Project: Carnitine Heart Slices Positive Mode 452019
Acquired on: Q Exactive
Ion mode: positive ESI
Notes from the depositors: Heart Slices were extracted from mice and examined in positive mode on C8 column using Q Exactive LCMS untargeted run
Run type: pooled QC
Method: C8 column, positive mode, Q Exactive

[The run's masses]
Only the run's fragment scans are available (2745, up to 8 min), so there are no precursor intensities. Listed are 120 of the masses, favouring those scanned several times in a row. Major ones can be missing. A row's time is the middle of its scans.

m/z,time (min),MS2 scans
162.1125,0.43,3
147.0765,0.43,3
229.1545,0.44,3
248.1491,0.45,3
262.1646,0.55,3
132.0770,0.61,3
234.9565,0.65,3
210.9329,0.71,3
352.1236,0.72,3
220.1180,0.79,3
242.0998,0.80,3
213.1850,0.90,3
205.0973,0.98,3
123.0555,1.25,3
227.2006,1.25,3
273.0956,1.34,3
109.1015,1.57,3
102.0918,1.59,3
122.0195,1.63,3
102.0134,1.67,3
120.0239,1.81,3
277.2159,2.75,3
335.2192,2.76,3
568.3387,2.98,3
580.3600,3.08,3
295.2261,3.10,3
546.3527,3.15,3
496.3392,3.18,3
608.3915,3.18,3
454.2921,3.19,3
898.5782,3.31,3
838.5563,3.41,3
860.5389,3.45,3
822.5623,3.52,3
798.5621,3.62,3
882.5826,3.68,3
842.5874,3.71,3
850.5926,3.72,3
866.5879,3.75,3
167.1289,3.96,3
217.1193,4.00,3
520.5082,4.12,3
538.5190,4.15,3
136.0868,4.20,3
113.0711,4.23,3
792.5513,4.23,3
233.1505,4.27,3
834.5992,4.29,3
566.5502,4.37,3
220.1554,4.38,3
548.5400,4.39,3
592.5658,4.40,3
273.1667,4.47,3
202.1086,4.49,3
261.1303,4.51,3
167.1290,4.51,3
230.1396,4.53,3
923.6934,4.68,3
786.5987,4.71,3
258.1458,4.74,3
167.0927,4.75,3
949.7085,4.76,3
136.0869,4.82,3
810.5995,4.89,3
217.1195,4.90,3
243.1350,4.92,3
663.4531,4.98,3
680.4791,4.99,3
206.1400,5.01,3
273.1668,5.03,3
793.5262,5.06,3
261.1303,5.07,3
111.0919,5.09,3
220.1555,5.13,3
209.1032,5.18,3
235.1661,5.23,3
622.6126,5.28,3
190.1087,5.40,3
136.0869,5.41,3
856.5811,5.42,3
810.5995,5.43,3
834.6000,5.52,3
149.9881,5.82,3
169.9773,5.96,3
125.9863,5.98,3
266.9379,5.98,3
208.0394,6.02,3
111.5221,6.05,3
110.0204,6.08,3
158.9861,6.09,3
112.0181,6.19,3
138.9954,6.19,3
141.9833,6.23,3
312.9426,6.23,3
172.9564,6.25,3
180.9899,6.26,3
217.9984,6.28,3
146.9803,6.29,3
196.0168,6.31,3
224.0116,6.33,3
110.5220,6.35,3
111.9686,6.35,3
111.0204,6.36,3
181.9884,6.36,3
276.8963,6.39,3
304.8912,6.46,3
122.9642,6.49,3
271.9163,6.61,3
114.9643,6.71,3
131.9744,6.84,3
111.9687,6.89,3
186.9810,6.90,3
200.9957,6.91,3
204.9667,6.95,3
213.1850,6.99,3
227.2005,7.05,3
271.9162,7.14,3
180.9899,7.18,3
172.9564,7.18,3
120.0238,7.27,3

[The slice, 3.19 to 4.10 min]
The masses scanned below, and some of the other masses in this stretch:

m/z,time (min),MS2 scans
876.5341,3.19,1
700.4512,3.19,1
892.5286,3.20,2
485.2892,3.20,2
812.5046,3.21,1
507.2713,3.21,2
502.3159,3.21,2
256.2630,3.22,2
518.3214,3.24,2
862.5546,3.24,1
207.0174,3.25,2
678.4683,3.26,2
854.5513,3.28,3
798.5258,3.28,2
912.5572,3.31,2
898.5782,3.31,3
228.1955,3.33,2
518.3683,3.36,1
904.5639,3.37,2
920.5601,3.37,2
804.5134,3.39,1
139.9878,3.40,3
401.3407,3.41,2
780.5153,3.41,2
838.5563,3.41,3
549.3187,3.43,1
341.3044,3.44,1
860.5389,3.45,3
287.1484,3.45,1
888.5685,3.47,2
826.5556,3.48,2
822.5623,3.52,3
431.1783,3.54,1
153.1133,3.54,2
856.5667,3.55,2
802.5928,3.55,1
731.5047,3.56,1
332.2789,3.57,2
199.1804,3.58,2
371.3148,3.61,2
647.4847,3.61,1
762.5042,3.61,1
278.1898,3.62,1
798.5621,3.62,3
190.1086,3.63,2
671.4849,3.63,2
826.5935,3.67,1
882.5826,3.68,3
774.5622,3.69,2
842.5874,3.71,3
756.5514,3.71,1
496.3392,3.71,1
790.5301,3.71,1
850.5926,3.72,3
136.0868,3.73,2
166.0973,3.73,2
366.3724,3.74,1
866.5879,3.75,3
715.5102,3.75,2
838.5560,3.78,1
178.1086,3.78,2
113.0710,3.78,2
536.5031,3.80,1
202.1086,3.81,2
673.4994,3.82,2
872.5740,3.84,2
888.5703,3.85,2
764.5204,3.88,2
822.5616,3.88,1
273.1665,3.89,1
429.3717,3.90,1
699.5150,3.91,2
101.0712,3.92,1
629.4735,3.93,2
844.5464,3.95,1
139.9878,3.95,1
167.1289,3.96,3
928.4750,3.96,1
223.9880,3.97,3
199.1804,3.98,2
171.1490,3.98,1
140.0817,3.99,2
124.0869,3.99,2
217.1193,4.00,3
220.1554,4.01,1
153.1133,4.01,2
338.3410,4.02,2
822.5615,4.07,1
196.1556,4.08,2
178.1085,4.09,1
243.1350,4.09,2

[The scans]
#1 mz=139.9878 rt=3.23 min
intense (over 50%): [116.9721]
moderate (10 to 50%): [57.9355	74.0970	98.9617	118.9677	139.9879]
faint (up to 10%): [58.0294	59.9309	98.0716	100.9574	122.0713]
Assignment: Likely inorganic or metal-containing ion.

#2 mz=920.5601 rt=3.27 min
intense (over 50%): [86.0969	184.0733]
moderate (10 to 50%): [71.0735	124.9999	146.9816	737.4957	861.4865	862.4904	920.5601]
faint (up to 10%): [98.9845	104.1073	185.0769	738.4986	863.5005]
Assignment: Best ion formula, uncertain: C48H84NNaO12P+. Likely class: Glycerophospholipids.
Peak assignments:
920.5601 C48H84NNaO12P+ precursor
146.9816 C2H5NaO4P+
104.1073 C5H14NO+
86.0969 C5H12N+

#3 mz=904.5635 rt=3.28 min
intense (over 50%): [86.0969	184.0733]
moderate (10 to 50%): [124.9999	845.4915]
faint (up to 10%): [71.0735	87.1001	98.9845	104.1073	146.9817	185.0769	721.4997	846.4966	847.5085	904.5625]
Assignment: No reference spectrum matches. Formula: undetermined. Losses from the precursor: C3H9N to 845.4915. Small ions: 86.0969 C5H12N+.

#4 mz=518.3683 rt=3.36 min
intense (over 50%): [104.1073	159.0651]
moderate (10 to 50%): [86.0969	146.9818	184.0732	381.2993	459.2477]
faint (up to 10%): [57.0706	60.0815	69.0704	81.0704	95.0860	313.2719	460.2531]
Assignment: The ion is C27H52NO8+.
Peak assignments:
381.2993 C23H41O4+
159.0651 C7H11O4+
95.0860 C7H11+
81.0704 C6H9+
69.0704 C5H9+
57.0706 C4H9+

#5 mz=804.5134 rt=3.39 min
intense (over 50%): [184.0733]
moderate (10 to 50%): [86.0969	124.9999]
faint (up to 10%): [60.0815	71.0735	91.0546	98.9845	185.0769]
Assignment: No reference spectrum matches. Formula: undetermined. Small ions: 86.0969 C5H12N+, 60.0815 C3H10N+.

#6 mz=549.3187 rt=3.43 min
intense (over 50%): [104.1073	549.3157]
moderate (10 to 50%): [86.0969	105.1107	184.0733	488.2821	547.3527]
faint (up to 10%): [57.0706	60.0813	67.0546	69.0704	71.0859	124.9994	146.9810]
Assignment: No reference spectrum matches. Formula: undetermined. Small ions: 104.1073 C5H14NO+, 86.0969 C5H12N+, 71.0859 C5H11+, 69.0704 C5H9+, 67.0546 C5H7+, 60.0813 C3H10N+, 57.0706 C4H9+. Possible markers: 104.1073 (choline).

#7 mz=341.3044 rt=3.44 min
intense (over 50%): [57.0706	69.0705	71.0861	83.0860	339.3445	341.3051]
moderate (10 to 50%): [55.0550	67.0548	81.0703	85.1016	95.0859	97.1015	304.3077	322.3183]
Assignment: The ion is C21H41O3+.
Peak assignments:
341.3051 C21H41O3+ precursor
97.1015 C7H13+
95.0859 C7H11+
85.1016 C6H13+
83.0860 C6H11+
81.0703 C6H9+
71.0861 C5H11+
69.0705 C5H9+
67.0548 C5H7+
57.0706 C4H9+
55.0550 C4H7+

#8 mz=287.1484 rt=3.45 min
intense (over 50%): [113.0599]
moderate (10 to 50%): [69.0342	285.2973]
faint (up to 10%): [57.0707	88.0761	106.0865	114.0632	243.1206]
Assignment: [M+H]+ of C14H22O6; a weak lead is C=C(C)C(=O)OCCOCCOCCOC(=O)C(=C)C or something close to it.
Peak assignments:
113.0599 C6H9O2+
69.0342 C4H5O+
57.0707 C4H9+
Possible structures for C14H22O6 [M+H]+ (probability):
C=C(C)C(=O)OCCOCCOCCOC(=O)C(=C)C, p=0.39
something else, p=0.61

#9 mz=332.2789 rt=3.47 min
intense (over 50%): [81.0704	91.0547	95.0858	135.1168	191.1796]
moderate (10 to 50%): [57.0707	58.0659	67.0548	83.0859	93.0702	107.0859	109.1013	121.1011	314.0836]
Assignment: The ion is C18H38NO4+.
Peak assignments:
135.1168 C10H15+
121.1011 C9H13+
109.1013 C8H13+
107.0859 C8H11+
95.0858 C7H11+
93.0702 C7H9+
91.0547 C7H7+
83.0859 C6H11+
81.0704 C6H9+
67.0548 C5H7+
57.0707 C4H9+

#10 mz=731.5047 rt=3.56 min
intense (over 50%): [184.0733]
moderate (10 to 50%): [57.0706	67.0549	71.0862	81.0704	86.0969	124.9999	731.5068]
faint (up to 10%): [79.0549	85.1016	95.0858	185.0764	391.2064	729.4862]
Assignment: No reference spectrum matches. Formula: undetermined. Small ions: 95.0858 C7H11+, 86.0969 C5H12N+, 85.1016 C6H13+, 81.0704 C6H9+, 79.0549 C6H7+, 71.0862 C5H11+, 67.0549 C5H7+, 57.0706 C4H9+.

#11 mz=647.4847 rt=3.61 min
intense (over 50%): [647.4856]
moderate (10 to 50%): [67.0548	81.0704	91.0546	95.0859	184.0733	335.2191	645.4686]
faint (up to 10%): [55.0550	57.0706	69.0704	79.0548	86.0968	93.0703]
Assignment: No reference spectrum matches. Formula: undetermined. Small ions: 95.0859 C7H11+, 93.0703 C7H9+, 91.0546 C7H7+, 86.0968 C5H12N+, 81.0704 C6H9+, 79.0548 C6H7+, 69.0704 C5H9+, 67.0548 C5H7+, 57.0706 C4H9+, 55.0550 C4H7+. Possible markers: 91.0546 (benzyl or tropylium).

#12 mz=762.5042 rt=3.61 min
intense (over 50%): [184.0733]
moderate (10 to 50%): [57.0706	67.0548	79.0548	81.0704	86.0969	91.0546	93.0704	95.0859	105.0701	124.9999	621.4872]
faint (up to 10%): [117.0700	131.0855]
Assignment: The ion is C41H74NNaO8P+. Likely class: Glycerophospholipids. Another ion of the same compound would help confirm this.
Peak assignments:
131.0855 C10H11+
117.0700 C9H9+
105.0701 C8H9+
95.0859 C7H11+
93.0704 C7H9+
91.0546 C7H7+
86.0969 C5H12N+
81.0704 C6H9+
79.0548 C6H7+
67.0548 C5H7+
57.0706 C4H9+

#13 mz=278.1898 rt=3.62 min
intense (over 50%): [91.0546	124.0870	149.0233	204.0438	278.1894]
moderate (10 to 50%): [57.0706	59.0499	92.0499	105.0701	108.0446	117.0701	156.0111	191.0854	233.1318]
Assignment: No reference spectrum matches. Formula: undetermined. Losses from the precursor: C2H7N to 233.1318. Small ions: 117.0701 C9H9+, 105.0701 C8H9+, 92.0499 C6H6N+, 91.0546 C7H7+, 59.0499 C3H7O+, 57.0706 C4H9+. Possible markers: 91.0546 (benzyl or tropylium).

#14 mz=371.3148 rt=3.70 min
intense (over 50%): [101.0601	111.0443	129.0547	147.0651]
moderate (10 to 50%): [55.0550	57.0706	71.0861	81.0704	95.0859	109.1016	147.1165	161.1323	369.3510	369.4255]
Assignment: C22H43O4+; most likely C22H42O4 as [M+H]+. No structure assigned. Likely class: Fatty Acyls.
Peak assignments:
161.1323 C12H17+
147.1165 C11H15+
147.0651 C6H11O4+
129.0547 C6H9O3+
111.0443 C6H7O2+
109.1016 C8H13+
101.0601 C5H9O2+
95.0859 C7H11+
81.0704 C6H9+
71.0861 C5H11+
57.0706 C4H9+
55.0550 C4H7+
Possible structures for C22H42O4 [M+H]+ (probability):
Di(2-ethylhexyl) adipate, CCCCC(CC)COC(=O)CCCCC(=O)OCC(CC)CCCC, p=0.48
6-hexadecan-8-yloxy-6-oxohexanoic acid, CCCCCCCCC(CCCCCCC)OC(=O)CCCCC(=O)O, p=0.04
6-(2-hexyldecoxy)-6-oxohexanoic acid, CCCCCCCCC(CCCCCC)COC(=O)CCCCC(=O)O, p=0.04
Dioctyl adipate, CCCCCCCCOC(=O)CCCCC(=O)OCCCCCCCC, p=0.03
something else, p=0.41

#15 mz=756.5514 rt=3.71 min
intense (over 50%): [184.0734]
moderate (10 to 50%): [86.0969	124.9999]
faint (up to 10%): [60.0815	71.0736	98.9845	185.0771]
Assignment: [M+H]+ of PC 34:3, C42H78NO8P (rule-based lipid annotation).
Peak assignments:
184.0734 C5H15NO4P+
124.9999 C2H6O4P+
86.0969 C5H12N+
60.0815 C3H10N+

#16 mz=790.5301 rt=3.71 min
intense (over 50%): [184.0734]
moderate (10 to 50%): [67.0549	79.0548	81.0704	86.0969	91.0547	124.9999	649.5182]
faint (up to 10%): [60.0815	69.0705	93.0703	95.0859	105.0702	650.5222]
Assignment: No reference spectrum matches. Formula: undetermined. Small ions: 105.0702 C8H9+, 95.0859 C7H11+, 93.0703 C7H9+, 91.0547 C7H7+, 86.0969 C5H12N+, 81.0704 C6H9+, 79.0548 C6H7+, 69.0705 C5H9+, 67.0549 C5H7+, 60.0815 C3H10N+.

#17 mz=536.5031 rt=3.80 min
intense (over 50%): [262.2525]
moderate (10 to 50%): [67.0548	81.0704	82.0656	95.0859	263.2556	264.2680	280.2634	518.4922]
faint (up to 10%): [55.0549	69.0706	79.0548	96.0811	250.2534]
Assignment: Lipid: Cer 34:2;O2 (C34H65NO3, [M+H]+).
Peak assignments:
518.4922 C34H64NO2+
280.2634 C18H34NO+
262.2525 C18H32N+
250.2534 C17H32N+
96.0811 C6H10N+
95.0859 C7H11+
82.0656 C5H8N+
81.0704 C6H9+
79.0548 C6H7+
69.0706 C5H9+
67.0548 C5H7+
55.0549 C4H7+

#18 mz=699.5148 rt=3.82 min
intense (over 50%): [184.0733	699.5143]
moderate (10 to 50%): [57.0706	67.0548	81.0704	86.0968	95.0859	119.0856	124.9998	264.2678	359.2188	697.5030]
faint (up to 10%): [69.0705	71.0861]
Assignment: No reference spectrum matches. Formula: undetermined. Small ions: 119.0856 C9H11+, 95.0859 C7H11+, 86.0968 C5H12N+, 81.0704 C6H9+, 71.0861 C5H11+, 69.0705 C5H9+, 67.0548 C5H7+, 57.0706 C4H9+.

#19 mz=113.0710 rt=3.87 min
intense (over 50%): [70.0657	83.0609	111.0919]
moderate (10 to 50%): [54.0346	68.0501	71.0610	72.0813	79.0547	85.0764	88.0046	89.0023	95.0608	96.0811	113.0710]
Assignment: C5H9N2O+; most likely C5H8N2O as [M+H]+. No structure assigned.
Peak assignments:
113.0710 C5H9N2O+ precursor
95.0608 C5H7N2+
85.0764 C4H9N2+
83.0609 C4H7N2+
71.0610 C3H7N2+
70.0657 C4H8N+
68.0501 C4H6N+
54.0346 C3H4N+
Possible structures for C5H8N2O [M+H]+ (probability):
2H-pyrimidin-1-ylmethanol, OCN1C=CC=NC1, p=0.05
3-(2-oxoethylamino)propanenitrile, N#CCCNCC=O, p=0.05
something else, p=0.90

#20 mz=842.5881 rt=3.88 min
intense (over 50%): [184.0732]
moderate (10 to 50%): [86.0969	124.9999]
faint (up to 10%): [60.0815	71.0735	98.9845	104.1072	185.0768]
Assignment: A weak lead: PC 38:4;O2, C46H84NO10P, [M+H]+.
Peak assignments:
184.0732 C5H15NO4P+
124.9999 C2H6O4P+
86.0969 C5H12N+
60.0815 C3H10N+

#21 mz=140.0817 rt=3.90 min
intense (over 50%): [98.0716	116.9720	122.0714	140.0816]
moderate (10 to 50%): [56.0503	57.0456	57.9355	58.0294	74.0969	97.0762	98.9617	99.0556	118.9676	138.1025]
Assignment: C6H10N3O+; most likely C6H9N3O as [M+H]+. No structure assigned.
Peak assignments:
140.0816 C6H10N3O+ precursor
122.0714 C6H8N3+
99.0556 C4H7N2O+
98.0716 C4H8N3+
97.0762 C5H9N2+
58.0294 C2H4NO+
57.0456 C2H5N2+
56.0503 C3H6N+

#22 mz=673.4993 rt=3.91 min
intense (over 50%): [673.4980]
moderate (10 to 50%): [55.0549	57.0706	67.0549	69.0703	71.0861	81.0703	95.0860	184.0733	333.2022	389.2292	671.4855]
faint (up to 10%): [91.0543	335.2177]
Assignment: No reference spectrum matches. Formula: undetermined. Small ions: 95.0860 C7H11+, 91.0543 C7H7+, 81.0703 C6H9+, 71.0861 C5H11+, 69.0703 C5H9+, 67.0549 C5H7+, 57.0706 C4H9+, 55.0549 C4H7+. Possible markers: 91.0543 (benzyl or tropylium).

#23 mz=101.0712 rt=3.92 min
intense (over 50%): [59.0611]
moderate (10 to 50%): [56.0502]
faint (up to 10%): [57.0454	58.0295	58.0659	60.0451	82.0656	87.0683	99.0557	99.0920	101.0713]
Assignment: C4H9N2O+; most likely C4H8N2O as [M+H]+. No structure assigned.
Peak assignments:
101.0713 C4H9N2O+ precursor
60.0451 C2H6NO+
59.0611 C2H7N2+
58.0659 C3H8N+
56.0502 C3H6N+

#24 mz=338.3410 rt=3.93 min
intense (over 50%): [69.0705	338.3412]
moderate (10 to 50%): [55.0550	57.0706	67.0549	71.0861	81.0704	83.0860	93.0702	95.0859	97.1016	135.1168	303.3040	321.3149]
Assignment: C22H44NO+; most likely C22H43NO as [M+H]+. No structure assigned. Likely class: Fatty Acyls.
Peak assignments:
338.3412 C22H44NO+ precursor
321.3149 C22H41O+
135.1168 C10H15+
97.1016 C7H13+
95.0859 C7H11+
93.0702 C7H9+
83.0860 C6H11+
81.0704 C6H9+
71.0861 C5H11+
69.0705 C5H9+
67.0549 C5H7+
57.0706 C4H9+
55.0550 C4H7+

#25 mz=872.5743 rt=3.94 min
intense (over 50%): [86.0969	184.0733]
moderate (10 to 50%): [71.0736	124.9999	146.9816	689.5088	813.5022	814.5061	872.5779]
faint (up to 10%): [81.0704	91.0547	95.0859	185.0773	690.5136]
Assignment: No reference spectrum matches. Formula: undetermined. Losses from the precursor: C3H9N to 813.5022. Small ions: 95.0859 C7H11+, 91.0547 C7H7+, 86.0969 C5H12N+, 81.0704 C6H9+.

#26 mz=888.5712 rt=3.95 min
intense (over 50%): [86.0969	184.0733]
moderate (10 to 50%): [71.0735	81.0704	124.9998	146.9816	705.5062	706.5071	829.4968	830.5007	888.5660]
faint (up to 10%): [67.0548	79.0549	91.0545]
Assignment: Best ion formula, uncertain: C48H84NNaO10P+. Another ion of the same compound would help confirm this.
Peak assignments:
888.5660 C48H84NNaO10P+ precursor
706.5071 C43H72NaO4P+•
146.9816 C2H5NaO4P+
91.0545 C7H7+
86.0969 C5H12N+
81.0704 C6H9+
79.0549 C6H7+
67.0548 C5H7+

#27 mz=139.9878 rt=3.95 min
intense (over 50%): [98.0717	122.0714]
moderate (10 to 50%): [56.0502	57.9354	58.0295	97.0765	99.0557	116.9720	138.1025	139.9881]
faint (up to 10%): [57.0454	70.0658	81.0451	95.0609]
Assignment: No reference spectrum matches. Formula: undetermined.

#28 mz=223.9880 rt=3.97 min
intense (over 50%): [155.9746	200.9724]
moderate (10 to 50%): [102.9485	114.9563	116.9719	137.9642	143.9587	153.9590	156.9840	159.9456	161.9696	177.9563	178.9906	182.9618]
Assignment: Likely inorganic or metal-containing ion.

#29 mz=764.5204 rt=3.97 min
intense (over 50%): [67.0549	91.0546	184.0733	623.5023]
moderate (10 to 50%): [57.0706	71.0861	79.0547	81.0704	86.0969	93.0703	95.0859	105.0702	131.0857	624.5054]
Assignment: The ion is C43H75NO8P+. Likely class: Glycerophospholipids.
Peak assignments:
184.0733 C5H15NO4P+
131.0857 C10H11+
105.0702 C8H9+
95.0859 C7H11+
93.0703 C7H9+
91.0546 C7H7+
86.0969 C5H12N+
81.0704 C6H9+
79.0547 C6H7+
71.0861 C5H11+
67.0549 C5H7+
57.0706 C4H9+

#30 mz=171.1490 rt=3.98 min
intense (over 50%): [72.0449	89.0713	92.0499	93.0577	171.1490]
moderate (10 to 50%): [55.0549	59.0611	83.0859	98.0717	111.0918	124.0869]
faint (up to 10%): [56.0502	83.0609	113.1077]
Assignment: C9H19N2O+; most likely C9H18N2O as [M+H]+. No structure assigned.
Peak assignments:
113.1077 C6H13N2+
111.0918 C6H11N2+
93.0577 C6H7N+•
92.0499 C6H6N+
89.0713 C3H9N2O+
83.0859 C6H11+
83.0609 C4H7N2+
72.0449 C3H6NO+
59.0611 C2H7N2+
56.0502 C3H6N+
55.0549 C4H7+
Possible structures for C9H18N2O [M+H]+ (probability):
3-Cyclohexyl-1,1-dimethylurea, CN(C)C(=O)NC1CCCCC1, p=0.35
something else, p=0.65

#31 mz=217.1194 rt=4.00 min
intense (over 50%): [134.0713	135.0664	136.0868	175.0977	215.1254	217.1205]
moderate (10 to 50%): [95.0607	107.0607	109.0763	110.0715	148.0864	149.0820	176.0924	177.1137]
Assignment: Best ion formula, uncertain: C10H13N6+.
Peak assignments:
217.1205 C10H13N6+ precursor
175.0977 C9H11N4+
149.0820 C7H9N4+
148.0864 C8H10N3+
136.0868 C7H10N3+
135.0664 C6H7N4+
134.0713 C7H8N3+
110.0715 C5H8N3+
109.0763 C6H9N2+
107.0607 C6H7N2+
95.0607 C5H7N2+

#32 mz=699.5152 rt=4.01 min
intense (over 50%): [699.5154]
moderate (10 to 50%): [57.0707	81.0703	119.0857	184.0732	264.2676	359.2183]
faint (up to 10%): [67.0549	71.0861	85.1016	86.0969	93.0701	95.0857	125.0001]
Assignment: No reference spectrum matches. Formula: undetermined. Small ions: 119.0857 C9H11+, 95.0857 C7H11+, 93.0701 C7H9+, 86.0969 C5H12N+, 85.1016 C6H13+, 81.0703 C6H9+, 71.0861 C5H11+, 67.0549 C5H7+, 57.0707 C4H9+.

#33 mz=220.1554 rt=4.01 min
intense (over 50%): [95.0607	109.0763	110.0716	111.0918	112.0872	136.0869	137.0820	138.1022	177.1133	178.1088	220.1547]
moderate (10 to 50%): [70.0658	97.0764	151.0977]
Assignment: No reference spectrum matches. Ranked ion formulas (unconfirmed): C11H18N5+, score 0.86. If C11H18N5+: assigned ions: 178.1088 C8H12N5+, 151.0977 C7H11N4+, 138.1022 C7H12N3+, 137.0820 C6H9N4+, 136.0869 C7H10N3+, 112.0872 C5H10N3+, 111.0918 C6H11N2+, 110.0716 C5H8N3+, 109.0763 C6H9N2+, 97.0764 C5H9N2+, 95.0607 C5H7N2+, 70.0658 C4H8N+. Losses from the precursor: C3H6 to 178.1088.

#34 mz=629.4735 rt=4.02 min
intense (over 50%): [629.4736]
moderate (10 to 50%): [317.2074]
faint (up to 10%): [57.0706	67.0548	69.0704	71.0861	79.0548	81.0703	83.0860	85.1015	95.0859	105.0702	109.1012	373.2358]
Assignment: Best ion formula, uncertain: C37H66NaO6+. Likely class: Glycerolipids.
Peak assignments:
629.4736 C37H66NaO6+ precursor
373.2358 C21H34NaO4+
109.1012 C8H13+
105.0702 C8H9+
95.0859 C7H11+
85.1015 C6H13+
83.0860 C6H11+
81.0703 C6H9+
79.0548 C6H7+
71.0861 C5H11+
69.0704 C5H9+
67.0548 C5H7+
57.0706 C4H9+

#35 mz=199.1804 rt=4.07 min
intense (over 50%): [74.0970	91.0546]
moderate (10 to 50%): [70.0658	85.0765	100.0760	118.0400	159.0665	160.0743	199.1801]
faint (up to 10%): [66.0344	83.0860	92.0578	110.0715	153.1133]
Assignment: Best ion formula, uncertain: C11H23N2O+. Another ion of the same compound would help confirm this.
Peak assignments:
199.1801 C11H23N2O+ precursor
100.0760 C5H10NO+
91.0546 C7H7+
85.0765 C4H9N2+
83.0860 C6H11+
74.0970 C4H12N+
70.0658 C4H8N+
66.0344 C4H4N+

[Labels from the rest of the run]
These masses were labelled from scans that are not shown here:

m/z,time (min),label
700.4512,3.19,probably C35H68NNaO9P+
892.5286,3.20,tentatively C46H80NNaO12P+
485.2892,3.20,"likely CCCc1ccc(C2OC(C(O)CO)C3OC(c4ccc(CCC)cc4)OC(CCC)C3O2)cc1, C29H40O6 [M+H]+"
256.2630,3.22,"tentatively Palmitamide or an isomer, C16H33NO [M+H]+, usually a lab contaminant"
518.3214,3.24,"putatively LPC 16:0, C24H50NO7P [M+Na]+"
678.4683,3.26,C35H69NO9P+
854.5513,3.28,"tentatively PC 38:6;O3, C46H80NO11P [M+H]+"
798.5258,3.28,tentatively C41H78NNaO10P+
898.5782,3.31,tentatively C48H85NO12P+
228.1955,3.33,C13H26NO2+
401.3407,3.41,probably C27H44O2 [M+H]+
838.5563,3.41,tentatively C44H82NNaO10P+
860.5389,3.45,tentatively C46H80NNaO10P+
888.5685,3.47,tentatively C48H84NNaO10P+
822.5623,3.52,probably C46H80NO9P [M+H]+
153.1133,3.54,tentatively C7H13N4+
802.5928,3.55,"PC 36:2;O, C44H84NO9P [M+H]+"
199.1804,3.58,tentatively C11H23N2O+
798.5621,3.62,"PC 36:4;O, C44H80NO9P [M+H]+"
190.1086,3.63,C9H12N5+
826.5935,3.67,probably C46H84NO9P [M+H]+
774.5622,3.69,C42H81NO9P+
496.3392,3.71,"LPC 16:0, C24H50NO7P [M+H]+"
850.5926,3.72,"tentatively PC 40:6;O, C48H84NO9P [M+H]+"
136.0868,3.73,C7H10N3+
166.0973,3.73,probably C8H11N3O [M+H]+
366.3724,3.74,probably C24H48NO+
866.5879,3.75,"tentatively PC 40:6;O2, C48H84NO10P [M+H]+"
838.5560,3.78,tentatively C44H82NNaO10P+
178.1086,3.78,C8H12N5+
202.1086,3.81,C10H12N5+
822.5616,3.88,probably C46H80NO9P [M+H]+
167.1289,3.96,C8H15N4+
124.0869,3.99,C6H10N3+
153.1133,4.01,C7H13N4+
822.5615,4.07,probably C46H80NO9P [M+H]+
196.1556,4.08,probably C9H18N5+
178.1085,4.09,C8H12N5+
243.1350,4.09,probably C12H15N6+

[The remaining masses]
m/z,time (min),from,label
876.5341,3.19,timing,probably [M+Na]+ of the molecule that gives 854.5513 (tentatively PC 38:6;O3)
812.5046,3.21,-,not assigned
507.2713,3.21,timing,probably [M+Na]+ of the molecule that gives 485.2892 (C29H40O6)
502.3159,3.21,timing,probably [M+NH4]+ of the molecule that gives 485.2892 (C29H40O6)
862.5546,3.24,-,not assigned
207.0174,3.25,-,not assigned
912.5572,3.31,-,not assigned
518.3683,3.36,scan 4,C27H52NO8+
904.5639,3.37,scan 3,not assigned
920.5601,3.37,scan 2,tentatively C48H84NNaO12P+
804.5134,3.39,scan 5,not assigned
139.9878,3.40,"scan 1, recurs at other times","probably an inorganic or metal-containing ion (perhaps background, or a peak's tail)"
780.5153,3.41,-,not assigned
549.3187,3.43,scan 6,not assigned
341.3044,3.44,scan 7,C21H41O3+
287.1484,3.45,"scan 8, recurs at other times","tentatively C=C(C)C(=O)OCCOCCOCCOC(=O)C(=C)C or an isomer, C14H22O6 [M+H]+, usually a lab contaminant (perhaps background, or a peak's tail)"
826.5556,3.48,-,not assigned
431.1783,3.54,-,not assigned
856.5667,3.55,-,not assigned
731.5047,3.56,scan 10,not assigned
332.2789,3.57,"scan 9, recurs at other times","C18H38NO4+ (perhaps background, or a peak's tail)"
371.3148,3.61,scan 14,probably C22H42O4 [M+H]+
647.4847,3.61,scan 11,not assigned
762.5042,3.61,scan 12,probably C41H74NNaO8P+
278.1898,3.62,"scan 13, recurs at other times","not assigned (perhaps background, or a peak's tail)"
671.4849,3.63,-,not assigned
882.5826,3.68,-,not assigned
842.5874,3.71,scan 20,"tentatively PC 38:4;O2, C46H84NO10P [M+H]+"
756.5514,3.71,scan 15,"PC 34:3, C42H78NO8P [M+H]+"
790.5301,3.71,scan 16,not assigned
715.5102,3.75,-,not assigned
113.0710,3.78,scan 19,probably C5H8N2O [M+H]+
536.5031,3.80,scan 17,"Cer 34:2;O2, C34H65NO3 [M+H]+"
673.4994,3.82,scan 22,not assigned
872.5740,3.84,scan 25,not assigned
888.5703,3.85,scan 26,tentatively C48H84NNaO10P+
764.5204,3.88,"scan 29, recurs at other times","C43H75NO8P+ (perhaps background, or a peak's tail)"
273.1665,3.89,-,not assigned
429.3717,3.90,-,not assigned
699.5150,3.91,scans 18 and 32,not assigned
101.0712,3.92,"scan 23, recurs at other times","probably C4H8N2O [M+H]+ (perhaps background, or a peak's tail)"
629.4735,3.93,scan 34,tentatively C37H66NaO6+
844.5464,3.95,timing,probably [M+Na]+ of the molecule that gives 822.5616 (C46H80NO9P)
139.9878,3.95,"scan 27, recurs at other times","not assigned (perhaps background, or a peak's tail)"
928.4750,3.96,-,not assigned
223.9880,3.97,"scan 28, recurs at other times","probably an inorganic or metal-containing ion (perhaps background, or a peak's tail)"
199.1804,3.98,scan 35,tentatively C11H23N2O+
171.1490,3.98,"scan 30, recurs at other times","probably C9H18N2O [M+H]+ (perhaps background, or a peak's tail)"
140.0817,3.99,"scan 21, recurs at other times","probably C6H9N3O [M+H]+ (perhaps background, or a peak's tail)"
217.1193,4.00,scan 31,tentatively C10H13N6+
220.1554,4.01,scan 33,not assigned
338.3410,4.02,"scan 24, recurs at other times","probably C22H43NO [M+H]+ (perhaps background, or a peak's tail)"

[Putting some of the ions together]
- At 3.20 min, 3 masses probably come from one molecule, likely CCCc1ccc(C2OC(C(O)CO)C3OC(c4ccc(CCC)cc4)OC(CCC)C3O2)cc1 (C29H40O6): 485.2892 [M+H]+, 507.2713 [M+Na]+ and 502.3159 [M+NH4]+.
- At 3.28 min, 2 masses probably come from one molecule, tentatively PC 38:6;O3 (C46H80NO11P): 854.5513 [M+H]+ and 876.5341 [M+Na]+.
- At 3.88 min, 2 masses probably come from one molecule, C46H80NO9P: 822.5616 [M+H]+ and 844.5464 [M+Na]+.